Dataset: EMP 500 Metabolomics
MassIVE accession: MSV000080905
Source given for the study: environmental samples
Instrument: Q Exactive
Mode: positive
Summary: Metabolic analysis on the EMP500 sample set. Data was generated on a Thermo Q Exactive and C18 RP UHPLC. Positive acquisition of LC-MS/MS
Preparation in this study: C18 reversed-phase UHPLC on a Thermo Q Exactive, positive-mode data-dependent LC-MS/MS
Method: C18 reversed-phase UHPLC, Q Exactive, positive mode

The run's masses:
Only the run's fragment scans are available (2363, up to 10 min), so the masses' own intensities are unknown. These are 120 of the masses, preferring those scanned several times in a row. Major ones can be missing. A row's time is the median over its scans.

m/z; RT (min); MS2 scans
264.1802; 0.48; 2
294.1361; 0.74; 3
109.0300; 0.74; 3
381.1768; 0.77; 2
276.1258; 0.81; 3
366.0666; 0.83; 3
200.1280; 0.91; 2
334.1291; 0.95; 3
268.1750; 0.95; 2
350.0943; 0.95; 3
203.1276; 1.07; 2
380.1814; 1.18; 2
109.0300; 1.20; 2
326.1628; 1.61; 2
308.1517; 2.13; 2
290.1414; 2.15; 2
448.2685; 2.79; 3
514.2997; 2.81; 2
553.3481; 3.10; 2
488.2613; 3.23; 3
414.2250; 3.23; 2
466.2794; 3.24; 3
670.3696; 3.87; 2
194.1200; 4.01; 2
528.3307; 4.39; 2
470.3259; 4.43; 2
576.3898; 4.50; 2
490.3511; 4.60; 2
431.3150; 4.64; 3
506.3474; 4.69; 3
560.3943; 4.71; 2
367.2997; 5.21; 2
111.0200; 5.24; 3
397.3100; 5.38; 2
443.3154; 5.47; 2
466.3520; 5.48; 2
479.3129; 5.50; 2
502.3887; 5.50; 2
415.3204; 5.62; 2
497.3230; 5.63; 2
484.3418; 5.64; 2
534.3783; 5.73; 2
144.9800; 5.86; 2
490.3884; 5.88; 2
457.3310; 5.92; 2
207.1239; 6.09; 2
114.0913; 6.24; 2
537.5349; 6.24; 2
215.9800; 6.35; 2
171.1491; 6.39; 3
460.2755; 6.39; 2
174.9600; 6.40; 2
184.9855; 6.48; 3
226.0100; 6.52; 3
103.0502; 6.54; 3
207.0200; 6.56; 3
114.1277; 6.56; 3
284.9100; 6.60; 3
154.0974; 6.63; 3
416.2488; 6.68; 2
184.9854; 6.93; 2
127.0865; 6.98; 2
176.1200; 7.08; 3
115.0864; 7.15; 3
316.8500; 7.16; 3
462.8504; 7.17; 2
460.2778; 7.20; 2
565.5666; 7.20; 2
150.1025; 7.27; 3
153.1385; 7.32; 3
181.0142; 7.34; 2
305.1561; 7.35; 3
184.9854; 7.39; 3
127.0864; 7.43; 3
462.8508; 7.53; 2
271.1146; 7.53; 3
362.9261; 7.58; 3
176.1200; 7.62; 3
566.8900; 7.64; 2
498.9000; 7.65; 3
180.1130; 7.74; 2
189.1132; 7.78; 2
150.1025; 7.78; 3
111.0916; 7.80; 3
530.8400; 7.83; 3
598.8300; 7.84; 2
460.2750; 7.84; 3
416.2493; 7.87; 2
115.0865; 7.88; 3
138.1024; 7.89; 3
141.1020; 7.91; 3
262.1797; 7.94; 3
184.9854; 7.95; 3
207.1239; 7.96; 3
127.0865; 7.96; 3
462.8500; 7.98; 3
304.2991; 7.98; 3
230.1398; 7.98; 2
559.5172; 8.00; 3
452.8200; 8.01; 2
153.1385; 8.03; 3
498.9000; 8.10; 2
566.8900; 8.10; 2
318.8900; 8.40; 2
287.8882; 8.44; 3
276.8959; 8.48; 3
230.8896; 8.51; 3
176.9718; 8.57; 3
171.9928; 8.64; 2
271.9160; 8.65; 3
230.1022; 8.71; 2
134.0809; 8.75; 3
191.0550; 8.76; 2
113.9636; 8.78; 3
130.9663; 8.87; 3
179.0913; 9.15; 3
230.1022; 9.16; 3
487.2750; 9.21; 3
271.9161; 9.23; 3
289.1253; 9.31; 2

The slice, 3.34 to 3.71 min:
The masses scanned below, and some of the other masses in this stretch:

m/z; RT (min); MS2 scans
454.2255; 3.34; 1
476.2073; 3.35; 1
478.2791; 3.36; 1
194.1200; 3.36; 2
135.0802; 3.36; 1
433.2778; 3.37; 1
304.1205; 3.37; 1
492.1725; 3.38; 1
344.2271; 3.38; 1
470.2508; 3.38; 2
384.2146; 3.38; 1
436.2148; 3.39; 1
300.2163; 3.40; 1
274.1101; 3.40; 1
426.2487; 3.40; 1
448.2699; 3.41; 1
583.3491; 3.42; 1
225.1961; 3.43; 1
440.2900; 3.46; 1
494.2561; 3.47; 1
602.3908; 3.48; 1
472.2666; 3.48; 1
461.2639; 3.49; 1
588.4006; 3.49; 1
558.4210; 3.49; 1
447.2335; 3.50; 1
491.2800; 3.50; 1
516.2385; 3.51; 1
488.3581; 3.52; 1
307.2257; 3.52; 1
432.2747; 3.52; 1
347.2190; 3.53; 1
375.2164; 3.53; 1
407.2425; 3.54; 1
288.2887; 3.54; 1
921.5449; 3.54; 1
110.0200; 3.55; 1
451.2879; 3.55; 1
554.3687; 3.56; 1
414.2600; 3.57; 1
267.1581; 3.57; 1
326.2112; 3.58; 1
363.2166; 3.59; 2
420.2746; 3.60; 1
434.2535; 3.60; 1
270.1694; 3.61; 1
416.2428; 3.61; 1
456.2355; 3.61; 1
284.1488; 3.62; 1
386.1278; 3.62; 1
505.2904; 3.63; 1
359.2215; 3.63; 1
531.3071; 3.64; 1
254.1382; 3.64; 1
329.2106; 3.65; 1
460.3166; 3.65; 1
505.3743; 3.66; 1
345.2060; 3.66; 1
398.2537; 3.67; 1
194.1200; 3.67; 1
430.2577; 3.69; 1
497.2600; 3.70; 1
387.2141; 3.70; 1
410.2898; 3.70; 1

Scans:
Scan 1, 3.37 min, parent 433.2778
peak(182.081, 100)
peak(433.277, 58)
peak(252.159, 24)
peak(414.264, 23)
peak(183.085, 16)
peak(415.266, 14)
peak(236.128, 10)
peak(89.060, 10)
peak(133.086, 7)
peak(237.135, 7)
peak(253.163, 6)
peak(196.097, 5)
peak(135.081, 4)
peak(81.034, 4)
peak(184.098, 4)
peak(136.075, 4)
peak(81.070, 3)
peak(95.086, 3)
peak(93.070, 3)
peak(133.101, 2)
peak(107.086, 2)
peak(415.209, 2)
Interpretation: Ranked ion formulas (unconfirmed): C21H38N4NaO4+ 0.08. Small ions: 133.086 C6H13O3+, 89.060 C4H9O2+.

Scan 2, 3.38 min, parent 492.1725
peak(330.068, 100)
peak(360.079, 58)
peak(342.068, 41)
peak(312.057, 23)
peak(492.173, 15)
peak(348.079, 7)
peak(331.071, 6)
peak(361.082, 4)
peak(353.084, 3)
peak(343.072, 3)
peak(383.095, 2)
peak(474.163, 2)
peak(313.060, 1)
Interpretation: Unassigned.

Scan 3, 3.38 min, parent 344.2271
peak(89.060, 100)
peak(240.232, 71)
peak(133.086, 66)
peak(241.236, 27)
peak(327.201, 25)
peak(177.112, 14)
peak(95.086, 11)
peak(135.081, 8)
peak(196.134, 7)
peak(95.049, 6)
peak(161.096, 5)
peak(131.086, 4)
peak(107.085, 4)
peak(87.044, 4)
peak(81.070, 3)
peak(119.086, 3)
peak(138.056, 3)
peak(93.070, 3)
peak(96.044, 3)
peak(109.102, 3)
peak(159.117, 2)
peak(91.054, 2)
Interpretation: heptaethylene glycol, OCCOCCOCCOCCOCCOCCOCCO; C14H30O8, [M+NH4]+. No standard was run. (p = 0.91).
Possible structures for C14H30O8 [M+NH4]+ (probability):
  0.91 heptaethylene glycol, OCCOCCOCCOCCOCCOCCOCCO
  0.09 other
Peak assignments:
  m/z 89.060 C4H9O2+ (piece *CCOCCO)
  m/z 95.049 C6H7O+
  m/z 95.086 C7H11+
  m/z 133.086 C6H13O3+ (piece *CCOCCOCCO)
  m/z 135.081 C9H11O+
  m/z 161.096 C11H13O+
  m/z 177.112 C8H17O4+ (piece *CCOCCOCCOCCO)
  m/z 196.134 C11H18NO2+
  m/z 327.201 C14H31O8+ (NH3 lost)

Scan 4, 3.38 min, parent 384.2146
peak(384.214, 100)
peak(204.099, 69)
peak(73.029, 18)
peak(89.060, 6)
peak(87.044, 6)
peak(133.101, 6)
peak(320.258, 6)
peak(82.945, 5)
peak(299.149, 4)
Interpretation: Ranked ion formulas (unconfirmed): C16H35NO7P+ 0.14. Small ions: 133.101 C10H13+, 89.060 C4H9O2+, 87.044 C4H7O2+, 73.029 C3H5O2+.

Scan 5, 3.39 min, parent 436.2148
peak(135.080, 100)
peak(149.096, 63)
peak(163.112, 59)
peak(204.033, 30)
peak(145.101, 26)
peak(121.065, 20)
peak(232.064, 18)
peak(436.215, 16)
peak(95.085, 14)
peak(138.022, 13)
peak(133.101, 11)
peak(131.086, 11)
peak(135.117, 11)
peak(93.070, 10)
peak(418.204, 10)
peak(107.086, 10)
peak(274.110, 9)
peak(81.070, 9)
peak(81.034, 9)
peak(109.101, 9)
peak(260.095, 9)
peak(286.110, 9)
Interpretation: Ion formula probably C23H34NO5S+. (p = 0.73).
Peak assignments:
  m/z 81.034 C5H5O+
  m/z 81.070 C6H9+
  m/z 93.070 C7H9+
  m/z 95.085 C7H11+
  m/z 107.086 C8H11+
  m/z 109.101 C8H13+
  m/z 121.065 C8H9O+
  m/z 131.086 C10H11+
  m/z 133.101 C10H13+
  m/z 135.080 C9H11O+
  m/z 135.117 C10H15+
  m/z 138.022 C3H8NO3S+
  m/z 145.101 C11H13+
  m/z 149.096 C10H13O+
  m/z 163.112 C11H15O+
  m/z 204.033 C7H10NO4S+
  m/z 232.064 C9H14NO4S+
  m/z 260.095 C11H18NO4S+
  m/z 274.110 C12H20NO4S+
  m/z 286.110 C13H20NO4S+
  m/z 418.204 C23H32NO4S+ (H2O lost)
  m/z 436.215 precursor

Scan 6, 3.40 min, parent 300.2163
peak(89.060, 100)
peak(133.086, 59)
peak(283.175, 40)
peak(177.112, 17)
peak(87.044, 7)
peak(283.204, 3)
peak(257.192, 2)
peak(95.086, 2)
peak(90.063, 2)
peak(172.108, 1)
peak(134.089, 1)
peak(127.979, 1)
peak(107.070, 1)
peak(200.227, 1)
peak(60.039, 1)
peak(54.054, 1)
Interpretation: Ion C16H30NO4+, likely [M+NH4]+ of C16H26O4; structure open. This scan alone may not settle the call. (p = 0.72).
Peak assignments:
  m/z 87.044 C4H7O2+

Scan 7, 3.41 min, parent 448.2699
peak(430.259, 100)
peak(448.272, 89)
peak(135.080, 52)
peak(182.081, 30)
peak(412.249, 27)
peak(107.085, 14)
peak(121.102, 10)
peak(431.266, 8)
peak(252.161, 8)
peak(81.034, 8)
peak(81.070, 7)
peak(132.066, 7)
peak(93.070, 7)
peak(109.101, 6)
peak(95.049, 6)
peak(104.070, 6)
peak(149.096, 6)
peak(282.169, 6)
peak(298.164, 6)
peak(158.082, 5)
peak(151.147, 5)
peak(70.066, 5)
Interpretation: Ion formula probably C25H38NO6+. (p = 0.90).
Peak assignments:
  m/z 70.066 C4H8N+
  m/z 81.034 C5H5O+
  m/z 81.070 C6H9+
  m/z 93.070 C7H9+
  m/z 95.049 C6H7O+
  m/z 104.070 C4H10NO2+
  m/z 107.085 C8H11+
  m/z 109.101 C8H13+
  m/z 121.102 C9H13+
  m/z 132.066 C5H10NO3+
  m/z 135.080 C9H11O+
  m/z 149.096 C10H13O+
  m/z 182.081 C9H12NO3+
  m/z 282.169 C15H24NO4+
  m/z 298.164 C15H24NO5+
  m/z 412.249 C25H34NO4+ (2 H2O lost)
  m/z 430.259 C25H36NO5+ (H2O lost)
  m/z 448.272 precursor

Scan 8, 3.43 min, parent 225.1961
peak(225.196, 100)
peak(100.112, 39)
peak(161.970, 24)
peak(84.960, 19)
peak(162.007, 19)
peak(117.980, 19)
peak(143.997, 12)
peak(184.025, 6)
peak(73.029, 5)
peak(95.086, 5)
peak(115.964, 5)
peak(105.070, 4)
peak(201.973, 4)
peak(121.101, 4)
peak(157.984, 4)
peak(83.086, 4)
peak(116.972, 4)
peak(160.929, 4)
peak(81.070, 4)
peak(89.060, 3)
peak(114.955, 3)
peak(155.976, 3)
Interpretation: [M+H]+ of C13H24N2O, probably Dicyclohexylurea, O=C(NC1CCCCC1)NC1CCCCC1.

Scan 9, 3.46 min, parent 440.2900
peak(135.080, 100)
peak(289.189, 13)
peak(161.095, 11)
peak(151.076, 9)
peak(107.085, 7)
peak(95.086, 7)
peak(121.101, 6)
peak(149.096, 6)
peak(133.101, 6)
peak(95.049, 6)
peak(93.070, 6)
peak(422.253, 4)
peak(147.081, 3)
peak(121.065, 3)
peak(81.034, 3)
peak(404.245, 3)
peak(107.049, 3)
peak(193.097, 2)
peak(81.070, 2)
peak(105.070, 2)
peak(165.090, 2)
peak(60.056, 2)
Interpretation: Small ions: 149.096 C10H13O+, 135.080 C9H11O+, 133.101 C10H13+, 121.101 C9H13+, 107.085 C8H11+, 95.086 C7H11+, 93.070 C7H9+.

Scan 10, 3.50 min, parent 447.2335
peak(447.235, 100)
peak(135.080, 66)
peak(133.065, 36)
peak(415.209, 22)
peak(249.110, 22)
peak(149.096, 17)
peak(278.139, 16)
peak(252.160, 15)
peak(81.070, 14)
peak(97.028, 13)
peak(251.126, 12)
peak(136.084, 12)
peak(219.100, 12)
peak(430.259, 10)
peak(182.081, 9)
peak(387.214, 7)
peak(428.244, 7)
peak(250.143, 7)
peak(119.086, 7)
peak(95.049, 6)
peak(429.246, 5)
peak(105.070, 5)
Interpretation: Ion C23H36NaO7+, likely [M+Na]+ of C23H36O7; structure open. (p = 0.97).
Peak assignments:
  m/z 81.070 C6H9+
  m/z 95.049 C6H7O+
  m/z 97.028 C5H5O2+
  m/z 105.070 C8H9+
  m/z 119.086 C9H11+
  m/z 133.065 C9H9O+
  m/z 135.080 C9H11O+
  m/z 149.096 C10H13O+
  m/z 219.100 C11H16NaO3+
  m/z 249.110 C12H18NaO4+
  m/z 251.126 C12H20NaO4+
  m/z 387.214 C21H32NaO5+ (C2H4O2 lost)
  m/z 415.209 C22H32NaO6+ (CH4O lost)
  m/z 447.235 precursor

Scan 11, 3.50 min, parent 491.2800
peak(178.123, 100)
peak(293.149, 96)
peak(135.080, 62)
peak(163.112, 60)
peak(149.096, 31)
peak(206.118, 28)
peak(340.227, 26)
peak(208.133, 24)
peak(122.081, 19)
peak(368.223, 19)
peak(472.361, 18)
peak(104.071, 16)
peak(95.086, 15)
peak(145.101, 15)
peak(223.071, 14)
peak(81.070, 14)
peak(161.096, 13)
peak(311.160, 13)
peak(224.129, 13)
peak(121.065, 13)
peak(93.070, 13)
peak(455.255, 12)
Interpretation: Small ions: 163.112 C11H15O+, 149.096 C10H13O+, 145.101 C11H13+, 122.081 C4H12NO3+, 121.065 C8H9O+, 104.071 C4H10NO2+, 95.086 C7H11+, 93.070 C7H9+, 81.070 C6H9+.

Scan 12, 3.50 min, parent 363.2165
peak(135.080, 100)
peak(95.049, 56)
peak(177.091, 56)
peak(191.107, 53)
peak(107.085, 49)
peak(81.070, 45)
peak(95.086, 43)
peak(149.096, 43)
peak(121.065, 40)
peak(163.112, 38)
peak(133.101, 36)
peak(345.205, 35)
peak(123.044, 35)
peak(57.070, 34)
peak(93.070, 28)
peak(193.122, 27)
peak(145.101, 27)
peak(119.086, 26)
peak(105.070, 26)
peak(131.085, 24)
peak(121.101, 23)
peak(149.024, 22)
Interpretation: Ion C21H31O5+, likely [M+H]+ of C21H30O5; structure open. (p = 0.81).
Peak assignments:
  m/z 57.070 C4H9+
  m/z 81.070 C6H9+
  m/z 93.070 C7H9+
  m/z 95.049 C6H7O+
  m/z 95.086 C7H11+
  m/z 105.070 C8H9+
  m/z 107.085 C8H11+
  m/z 119.086 C9H11+
  m/z 121.065 C8H9O+
  m/z 121.101 C9H13+
  m/z 123.044 C7H7O2+
  m/z 131.085 C10H11+
  m/z 133.101 C10H13+
  m/z 135.080 C9H11O+
  m/z 145.101 C11H13+
  m/z 149.024 C8H5O3+
  m/z 149.096 C10H13O+
  m/z 163.112 C11H15O+
  m/z 177.091 C11H13O2+
  m/z 191.107 C12H15O2+
  m/z 193.122 C12H17O2+
  m/z 345.205 C21H29O4+ (H2O lost)

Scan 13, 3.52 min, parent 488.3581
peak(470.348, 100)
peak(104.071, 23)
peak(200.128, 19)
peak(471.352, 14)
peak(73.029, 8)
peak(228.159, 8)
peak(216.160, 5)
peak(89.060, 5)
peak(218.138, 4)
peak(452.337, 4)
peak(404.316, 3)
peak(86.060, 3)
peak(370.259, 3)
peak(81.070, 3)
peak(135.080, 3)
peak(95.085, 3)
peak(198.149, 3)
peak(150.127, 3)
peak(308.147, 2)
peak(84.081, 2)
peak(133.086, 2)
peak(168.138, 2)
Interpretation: Ion C26H50NO7+, likely [M+H]+ of C26H49NO7; structure open. (p = 0.83).
Peak assignments:
  m/z 73.029 C3H5O2+
  m/z 104.071 C4H10NO2+
  m/z 200.128 C10H18NO3+
  m/z 216.160 C11H22NO3+
  m/z 218.138 C10H20NO4+
  m/z 228.159 C12H22NO3+
  m/z 452.337 C26H46NO5+ (2 H2O lost)
  m/z 470.348 C26H48NO6+ (H2O lost)

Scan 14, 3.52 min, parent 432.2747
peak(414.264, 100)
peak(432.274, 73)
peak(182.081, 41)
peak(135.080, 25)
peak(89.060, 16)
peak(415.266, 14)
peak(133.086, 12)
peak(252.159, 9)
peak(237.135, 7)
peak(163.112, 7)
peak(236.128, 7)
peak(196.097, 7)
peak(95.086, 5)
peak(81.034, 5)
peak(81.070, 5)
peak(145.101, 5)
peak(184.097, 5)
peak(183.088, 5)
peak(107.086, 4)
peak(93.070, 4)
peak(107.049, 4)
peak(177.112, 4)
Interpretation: Composition C25H38NO5+; not identified further. (p = 1.00).
Peak assignments:
  m/z 81.034 C5H5O+
  m/z 81.070 C6H9+
  m/z 93.070 C7H9+
  m/z 95.086 C7H11+
  m/z 107.049 C7H7O+
  m/z 107.086 C8H11+
  m/z 135.080 C9H11O+
  m/z 145.101 C11H13+
  m/z 163.112 C11H15O+
  m/z 182.081 C9H12NO3+
  m/z 184.097 C9H14NO3+
  m/z 196.097 C10H14NO3+
  m/z 236.128 C13H18NO3+
  m/z 252.159 C14H22NO3+
  m/z 414.264 C25H36NO4+ (H2O lost)
  m/z 432.274 precursor

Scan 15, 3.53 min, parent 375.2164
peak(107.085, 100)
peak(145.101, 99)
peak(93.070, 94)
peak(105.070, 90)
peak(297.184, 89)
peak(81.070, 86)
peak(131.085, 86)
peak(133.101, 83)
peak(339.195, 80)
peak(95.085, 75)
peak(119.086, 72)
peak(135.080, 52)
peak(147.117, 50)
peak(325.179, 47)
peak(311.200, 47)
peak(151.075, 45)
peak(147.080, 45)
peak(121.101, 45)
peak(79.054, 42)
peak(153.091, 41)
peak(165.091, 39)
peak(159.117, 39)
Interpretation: Composition C22H31O5+; not identified further. (p = 1.00).
Peak assignments:
  m/z 79.054 C6H7+
  m/z 81.070 C6H9+
  m/z 93.070 C7H9+
  m/z 95.085 C7H11+
  m/z 105.070 C8H9+
  m/z 107.085 C8H11+
  m/z 119.086 C9H11+
  m/z 121.101 C9H13+
  m/z 131.085 C10H11+
  m/z 133.101 C10H13+
  m/z 135.080 C9H11O+
  m/z 145.101 C11H13+
  m/z 147.080 C10H11O+
  m/z 147.117 C11H15+
  m/z 151.075 C9H11O2+
  m/z 153.091 C9H13O2+
  m/z 159.117 C12H15+
  m/z 165.091 C10H13O2+
  m/z 297.184 C20H25O2+ (C2H6O3 lost)
  m/z 311.200 C21H27O2+ (CH2O2 + H2O lost)
  m/z 325.179 C21H25O3+
  m/z 339.195 C22H27O3+ (2 H2O lost)

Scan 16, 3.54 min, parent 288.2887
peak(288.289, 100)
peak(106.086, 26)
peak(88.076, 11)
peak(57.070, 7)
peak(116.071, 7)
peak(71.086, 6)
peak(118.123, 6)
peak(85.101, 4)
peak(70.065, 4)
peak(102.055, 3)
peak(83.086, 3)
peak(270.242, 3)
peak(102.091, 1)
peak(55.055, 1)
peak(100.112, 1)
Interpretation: Composition C17H38NO2+; not identified further. (p = 0.99). Likely class: Fatty Acyls.
Peak assignments:
  m/z 55.055 C4H7+
  m/z 57.070 C4H9+
  m/z 71.086 C5H11+
  m/z 83.086 C6H11+
  m/z 85.101 C6H13+
  m/z 288.289 precursor

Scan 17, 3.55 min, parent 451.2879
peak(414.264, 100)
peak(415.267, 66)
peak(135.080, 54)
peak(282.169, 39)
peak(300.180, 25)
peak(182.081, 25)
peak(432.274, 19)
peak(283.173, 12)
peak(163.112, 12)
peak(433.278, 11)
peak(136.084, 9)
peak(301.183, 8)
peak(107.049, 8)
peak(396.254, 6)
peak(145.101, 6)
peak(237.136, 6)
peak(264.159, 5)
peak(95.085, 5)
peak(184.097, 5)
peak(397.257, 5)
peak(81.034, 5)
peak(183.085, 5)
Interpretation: Ion formula probably C26H43O4S+. Much of the strong signal is not assigned to this ion.

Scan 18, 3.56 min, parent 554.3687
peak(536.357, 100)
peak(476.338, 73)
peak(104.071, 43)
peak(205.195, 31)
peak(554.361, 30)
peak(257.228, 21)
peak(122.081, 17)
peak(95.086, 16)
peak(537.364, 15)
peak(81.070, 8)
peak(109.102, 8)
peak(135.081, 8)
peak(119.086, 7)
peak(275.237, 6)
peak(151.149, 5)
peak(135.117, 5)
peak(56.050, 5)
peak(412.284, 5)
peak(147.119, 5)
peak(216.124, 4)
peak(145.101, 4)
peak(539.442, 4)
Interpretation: Composition C30H52NO8+; not identified further. (p = 0.93).
Peak assignments:
  m/z 56.050 C3H6N+
  m/z 81.070 C6H9+
  m/z 95.086 C7H11+
  m/z 104.071 C4H10NO2+
  m/z 109.102 C8H13+
  m/z 119.086 C9H11+
  m/z 122.081 C4H12NO3+
  m/z 135.081 C9H11O+
  m/z 135.117 C10H15+
  m/z 145.101 C11H13+
  m/z 151.149 C11H19+
  m/z 205.195 C15H25+
  m/z 216.124 C10H18NO4+
  m/z 275.237 C19H31O+
  m/z 476.338 C28H46NO5+ (C2H6O3 lost)
  m/z 536.357 C30H50NO7+ (H2O lost)
  m/z 537.364 C30H51NO7+•

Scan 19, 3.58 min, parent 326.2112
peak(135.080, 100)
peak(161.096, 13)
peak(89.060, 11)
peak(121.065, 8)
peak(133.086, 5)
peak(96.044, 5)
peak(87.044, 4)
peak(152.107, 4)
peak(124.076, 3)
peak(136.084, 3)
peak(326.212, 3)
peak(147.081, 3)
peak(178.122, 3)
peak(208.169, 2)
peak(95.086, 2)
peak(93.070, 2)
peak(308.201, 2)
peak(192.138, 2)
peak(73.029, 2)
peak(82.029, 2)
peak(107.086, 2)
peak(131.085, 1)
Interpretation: Composition C21H28NO2+; not identified further. (p = 0.99).
Peak assignments:
  m/z 96.044 C5H6NO+
  m/z 121.065 C8H9O+
  m/z 135.080 C9H11O+
  m/z 161.096 C11H13O+
  m/z 326.212 precursor

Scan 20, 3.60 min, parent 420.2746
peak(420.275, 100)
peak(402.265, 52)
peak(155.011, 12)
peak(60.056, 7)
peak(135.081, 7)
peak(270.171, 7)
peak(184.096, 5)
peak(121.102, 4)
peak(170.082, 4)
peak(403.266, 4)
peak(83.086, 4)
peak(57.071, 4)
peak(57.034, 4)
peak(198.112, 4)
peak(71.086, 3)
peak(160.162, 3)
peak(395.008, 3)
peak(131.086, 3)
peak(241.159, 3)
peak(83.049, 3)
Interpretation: Ion formula probably C24H38NO5+. (p = 0.88).
Possible structures for C24H37NO5 [M+H]+ (probability):
  0.12 Aspochalasin E, CC1=CC2C=C(C)C(C)C3C(CC(C)C)NC(=O)C23C(=O)CC(O)C(O)C(O)CC1
  0.03 COC(=O)C1CC23CN(C)CC(CC(O)C4=C2C1CC4)C31CCC(O)(C(C)C)OC1
  0.85 other
Peak assignments:
  m/z 57.034 C3H5O+
  m/z 57.071 C4H9+
  m/z 71.086 C5H11+
  m/z 83.049 C5H7O+
  m/z 83.086 C6H11+
  m/z 121.102 C9H13+
  m/z 131.086 C10H11+
  m/z 135.081 C9H11O+
  m/z 170.082 C8H12NO3+
  m/z 184.096 C9H14NO3+
  m/z 198.112 C10H16NO3+
  m/z 241.159 C17H21O+
  m/z 270.171 C14H24NO4+
  m/z 402.265 C24H36NO4+ (H2O lost)
  m/z 420.275 precursor

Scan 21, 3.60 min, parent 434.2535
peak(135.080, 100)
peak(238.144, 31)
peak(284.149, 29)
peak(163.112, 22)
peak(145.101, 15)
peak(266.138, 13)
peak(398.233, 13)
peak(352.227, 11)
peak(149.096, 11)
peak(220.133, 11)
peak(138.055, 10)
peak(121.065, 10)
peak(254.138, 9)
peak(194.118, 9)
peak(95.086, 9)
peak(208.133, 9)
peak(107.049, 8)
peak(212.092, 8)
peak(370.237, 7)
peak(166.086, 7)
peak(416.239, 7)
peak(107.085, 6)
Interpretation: Ion C24H36NO6+, likely [M+H]+ of C24H35NO6; structure open. (p = 0.94).
Peak assignments:
  m/z 95.086 C7H11+
  m/z 107.049 C7H7O+
  m/z 107.085 C8H11+
  m/z 121.065 C8H9O+
  m/z 135.080 C9H11O+
  m/z 138.055 C7H8NO2+
  m/z 145.101 C11H13+
  m/z 149.096 C10H13O+
  m/z 163.112 C11H15O+
  m/z 166.086 C9H12NO2+
  m/z 194.118 C11H16NO2+
  m/z 208.133 C12H18NO2+
  m/z 212.092 C10H14NO4+
  m/z 220.133 C13H18NO2+
  m/z 238.144 C13H20NO3+
  m/z 254.138 C13H20NO4+
  m/z 266.138 C14H20NO4+
  m/z 284.149 C14H22NO5+
  m/z 352.227 C23H30NO2+
  m/z 370.237 C23H32NO3+ (CH2O2 + H2O lost)
  m/z 398.233 C24H32NO4+ (2 H2O lost)

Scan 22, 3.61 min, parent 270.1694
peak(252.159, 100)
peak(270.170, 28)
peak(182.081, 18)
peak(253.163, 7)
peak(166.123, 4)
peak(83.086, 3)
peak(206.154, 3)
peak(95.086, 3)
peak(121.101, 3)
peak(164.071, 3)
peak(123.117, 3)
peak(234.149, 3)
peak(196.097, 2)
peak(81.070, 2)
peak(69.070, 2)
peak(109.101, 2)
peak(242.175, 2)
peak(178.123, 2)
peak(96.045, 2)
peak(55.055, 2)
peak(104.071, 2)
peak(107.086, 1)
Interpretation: Composition C14H24NO4+; not identified further. (p = 1.00).
Peak assignments:
  m/z 182.081 C9H12NO3+ (C5H12O lost)
  m/z 252.159 C14H22NO3+ (H2O lost)
  m/z 270.170 precursor

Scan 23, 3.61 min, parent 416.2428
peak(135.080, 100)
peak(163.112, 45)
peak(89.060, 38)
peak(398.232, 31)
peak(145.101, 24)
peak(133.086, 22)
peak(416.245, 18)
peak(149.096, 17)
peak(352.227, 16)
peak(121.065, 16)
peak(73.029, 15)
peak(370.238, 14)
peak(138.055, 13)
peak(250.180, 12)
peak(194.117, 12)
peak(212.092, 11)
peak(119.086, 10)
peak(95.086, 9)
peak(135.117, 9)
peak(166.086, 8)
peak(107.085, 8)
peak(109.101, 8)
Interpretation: Elutes with scan 21, and the two masses fit one molecule, C24H35NO6, as [M+H]+ there and [M+H-H2O]+ here. So this ion is probably C24H34NO5+.
Peak assignments:
  m/z 73.029 C3H5O2+
  m/z 95.086 C7H11+
  m/z 107.085 C8H11+
  m/z 109.101 C8H13+
  m/z 119.086 C9H11+
  m/z 121.065 C8H9O+
  m/z 135.080 C9H11O+
  m/z 135.117 C10H15+
  m/z 138.055 C7H8NO2+
  m/z 145.101 C11H13+
  m/z 149.096 C10H13O+
  m/z 163.112 C11H15O+
  m/z 166.086 C9H12NO2+
  m/z 194.117 C11H16NO2+
  m/z 212.092 C10H14NO4+
  m/z 250.180 C15H24NO2+
  m/z 352.227 C23H30NO2+ (CH2O2 + H2O lost)
  m/z 370.238 C23H32NO3+ (CH2O2 lost)
  m/z 398.232 C24H32NO4+ (H2O lost)
  m/z 416.245 precursor

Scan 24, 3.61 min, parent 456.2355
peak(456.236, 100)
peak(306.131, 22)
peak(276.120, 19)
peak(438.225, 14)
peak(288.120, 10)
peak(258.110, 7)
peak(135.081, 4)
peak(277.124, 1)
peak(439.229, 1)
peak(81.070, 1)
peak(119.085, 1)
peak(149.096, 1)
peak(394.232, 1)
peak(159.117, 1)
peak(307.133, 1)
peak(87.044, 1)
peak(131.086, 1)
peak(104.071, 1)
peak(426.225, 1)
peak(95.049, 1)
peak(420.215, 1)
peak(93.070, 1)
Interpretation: Comes out with scan 21, and together they fit one molecule, C24H35NO6, as [M+H]+ there and [M+Na]+ here. From this scan alone: Ranked ion formulas (unconfirmed): C19H39NO9P+ 0.68; C24H35NNaO6+ 0.26. The first would be C19H38NO9P as [M+H]+. Assuming C19H39NO9P+: fragments: 438.225 C19H37NO8P+, 306.131 C9H25NO8P+, 288.120 C9H23NO7P+, 276.120 C8H23NO7P+, 258.110 C8H21NO6P+, 135.081 C9H11O+. Losses from the precursor: H2O to 438.225.

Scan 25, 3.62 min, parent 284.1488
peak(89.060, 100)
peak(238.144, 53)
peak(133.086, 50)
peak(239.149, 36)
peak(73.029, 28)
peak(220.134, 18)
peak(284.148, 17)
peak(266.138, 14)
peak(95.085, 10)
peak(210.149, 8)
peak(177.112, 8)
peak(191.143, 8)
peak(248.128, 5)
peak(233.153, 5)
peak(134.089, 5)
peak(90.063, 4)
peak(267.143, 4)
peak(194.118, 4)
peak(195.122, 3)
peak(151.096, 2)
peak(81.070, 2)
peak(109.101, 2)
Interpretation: Ion formula probably C14H22NO5+. (p = 0.79).
Peak assignments:
  m/z 73.029 C3H5O2+
  m/z 89.060 C4H9O2+
  m/z 95.085 C7H11+
  m/z 133.086 C6H13O3+
  m/z 177.112 C8H17O4+
  m/z 191.143 C13H19O+ (CH3NO4 lost)
  m/z 210.149 C12H20NO2+ (C2H2O3 lost)
  m/z 220.134 C13H18NO2+ (CH2O2 + H2O lost)
  m/z 238.144 C13H20NO3+ (CH2O2 lost)
  m/z 248.128 C14H18NO3+ (2 H2O lost)
  m/z 266.138 C14H20NO4+ (H2O lost)
  m/z 284.148 precursor

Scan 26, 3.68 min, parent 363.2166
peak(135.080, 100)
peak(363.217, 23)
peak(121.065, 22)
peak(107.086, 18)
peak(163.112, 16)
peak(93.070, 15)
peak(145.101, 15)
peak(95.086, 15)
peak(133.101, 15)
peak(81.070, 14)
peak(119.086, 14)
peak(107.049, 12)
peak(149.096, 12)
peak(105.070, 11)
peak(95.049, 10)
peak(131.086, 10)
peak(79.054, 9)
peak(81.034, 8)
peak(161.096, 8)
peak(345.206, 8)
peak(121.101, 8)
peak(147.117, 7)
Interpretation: Ion C21H31O5+, likely [M+H]+ of C21H30O5; structure open. (p = 0.81).
Peak assignments:
  m/z 79.054 C6H7+
  m/z 81.034 C5H5O+
  m/z 81.070 C6H9+
  m/z 93.070 C7H9+
  m/z 95.049 C6H7O+
  m/z 95.086 C7H11+
  m/z 105.070 C8H9+
  m/z 107.049 C7H7O+
  m/z 107.086 C8H11+
  m/z 119.086 C9H11+
  m/z 121.065 C8H9O+
  m/z 121.101 C9H13+
  m/z 131.086 C10H11+
  m/z 133.101 C10H13+
  m/z 135.080 C9H11O+
  m/z 145.101 C11H13+
  m/z 147.117 C11H15+
  m/z 149.096 C10H13O+
  m/z 161.096 C11H13O+
  m/z 163.112 C11H15O+
  m/z 345.206 C21H29O4+ (H2O lost)
  m/z 363.217 precursor

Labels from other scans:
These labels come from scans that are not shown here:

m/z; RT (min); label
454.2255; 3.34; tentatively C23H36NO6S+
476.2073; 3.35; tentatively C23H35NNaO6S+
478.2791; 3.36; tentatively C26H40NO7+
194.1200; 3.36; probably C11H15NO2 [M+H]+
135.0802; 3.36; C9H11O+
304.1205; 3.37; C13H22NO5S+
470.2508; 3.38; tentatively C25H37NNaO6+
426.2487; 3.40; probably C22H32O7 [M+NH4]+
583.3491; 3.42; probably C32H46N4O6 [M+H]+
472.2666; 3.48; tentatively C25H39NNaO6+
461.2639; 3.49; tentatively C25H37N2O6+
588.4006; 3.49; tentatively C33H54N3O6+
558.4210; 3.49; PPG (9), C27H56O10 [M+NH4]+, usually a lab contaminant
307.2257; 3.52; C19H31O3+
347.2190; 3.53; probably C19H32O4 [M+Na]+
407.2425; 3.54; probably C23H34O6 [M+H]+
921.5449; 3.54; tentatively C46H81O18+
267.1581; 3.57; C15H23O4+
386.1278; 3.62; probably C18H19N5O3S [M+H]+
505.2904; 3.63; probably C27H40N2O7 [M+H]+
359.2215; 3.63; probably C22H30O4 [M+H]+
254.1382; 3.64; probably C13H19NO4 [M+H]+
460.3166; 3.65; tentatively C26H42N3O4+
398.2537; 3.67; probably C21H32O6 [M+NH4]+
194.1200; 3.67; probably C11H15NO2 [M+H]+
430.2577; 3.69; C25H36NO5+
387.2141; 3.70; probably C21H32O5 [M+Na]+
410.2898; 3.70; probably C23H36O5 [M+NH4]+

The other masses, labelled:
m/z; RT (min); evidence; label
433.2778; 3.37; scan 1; not assigned
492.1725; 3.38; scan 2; not assigned
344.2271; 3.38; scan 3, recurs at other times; heptaethylene glycol, C14H30O8 [M+NH4]+, usually a lab contaminant (perhaps background, or a peak's tail)
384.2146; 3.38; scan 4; not assigned
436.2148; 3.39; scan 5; tentatively C23H34NO5S+
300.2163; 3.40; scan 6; probably C16H26O4 [M+NH4]+
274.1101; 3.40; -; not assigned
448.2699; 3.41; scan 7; tentatively C25H38NO6+
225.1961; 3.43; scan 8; likely Dicyclohexylurea, C13H24N2O [M+H]+, usually a lab contaminant
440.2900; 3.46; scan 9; not assigned
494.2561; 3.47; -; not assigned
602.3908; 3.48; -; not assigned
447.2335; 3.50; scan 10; probably C23H36O7 [M+Na]+
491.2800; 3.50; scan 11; not assigned
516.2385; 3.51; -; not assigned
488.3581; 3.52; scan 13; probably C26H49NO7 [M+H]+
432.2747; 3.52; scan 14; C25H38NO5+
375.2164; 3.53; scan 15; C22H31O5+
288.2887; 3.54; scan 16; C17H38NO2+
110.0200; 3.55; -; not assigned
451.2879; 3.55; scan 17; tentatively C26H43O4S+ (the spectrum may be mixed)
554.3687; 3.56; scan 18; C30H52NO8+
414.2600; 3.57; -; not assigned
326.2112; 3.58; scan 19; C21H28NO2+
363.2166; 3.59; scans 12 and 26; probably C21H30O5 [M+H]+
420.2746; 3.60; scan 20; tentatively C24H38NO5+
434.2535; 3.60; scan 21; probably C24H35NO6 [M+H]+
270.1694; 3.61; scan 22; C14H24NO4+
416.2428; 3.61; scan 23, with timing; probably [M+H-H2O]+ of the molecule that gives 434.2535 (C24H35NO6)
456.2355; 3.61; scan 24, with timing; probably [M+Na]+ of the molecule that gives 434.2535 (C24H35NO6)
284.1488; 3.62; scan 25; tentatively C14H22NO5+
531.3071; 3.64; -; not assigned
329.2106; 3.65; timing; probably [M+H-2H2O]+ of the molecule that gives 387.2141 (C21H32O5)
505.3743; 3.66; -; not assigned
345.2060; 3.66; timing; probably [M+H-H2O]+ of the molecule that gives 363.2166 (C21H30O5)
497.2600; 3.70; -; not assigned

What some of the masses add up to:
- At 3.59 min, 2 masses probably come from one molecule, C21H30O5: 363.2166 [M+H]+ and 345.2060 [M+H-H2O]+.
- At 3.60 min, 3 masses probably come from one molecule, C24H35NO6: 434.2535 [M+H]+, 456.2355 [M+Na]+ and 416.2428 [M+H-H2O]+.
- At 3.70 min, 2 masses probably come from one molecule, C21H32O5: 387.2141 [M+Na]+ and 329.2106 [M+H-2H2O]+.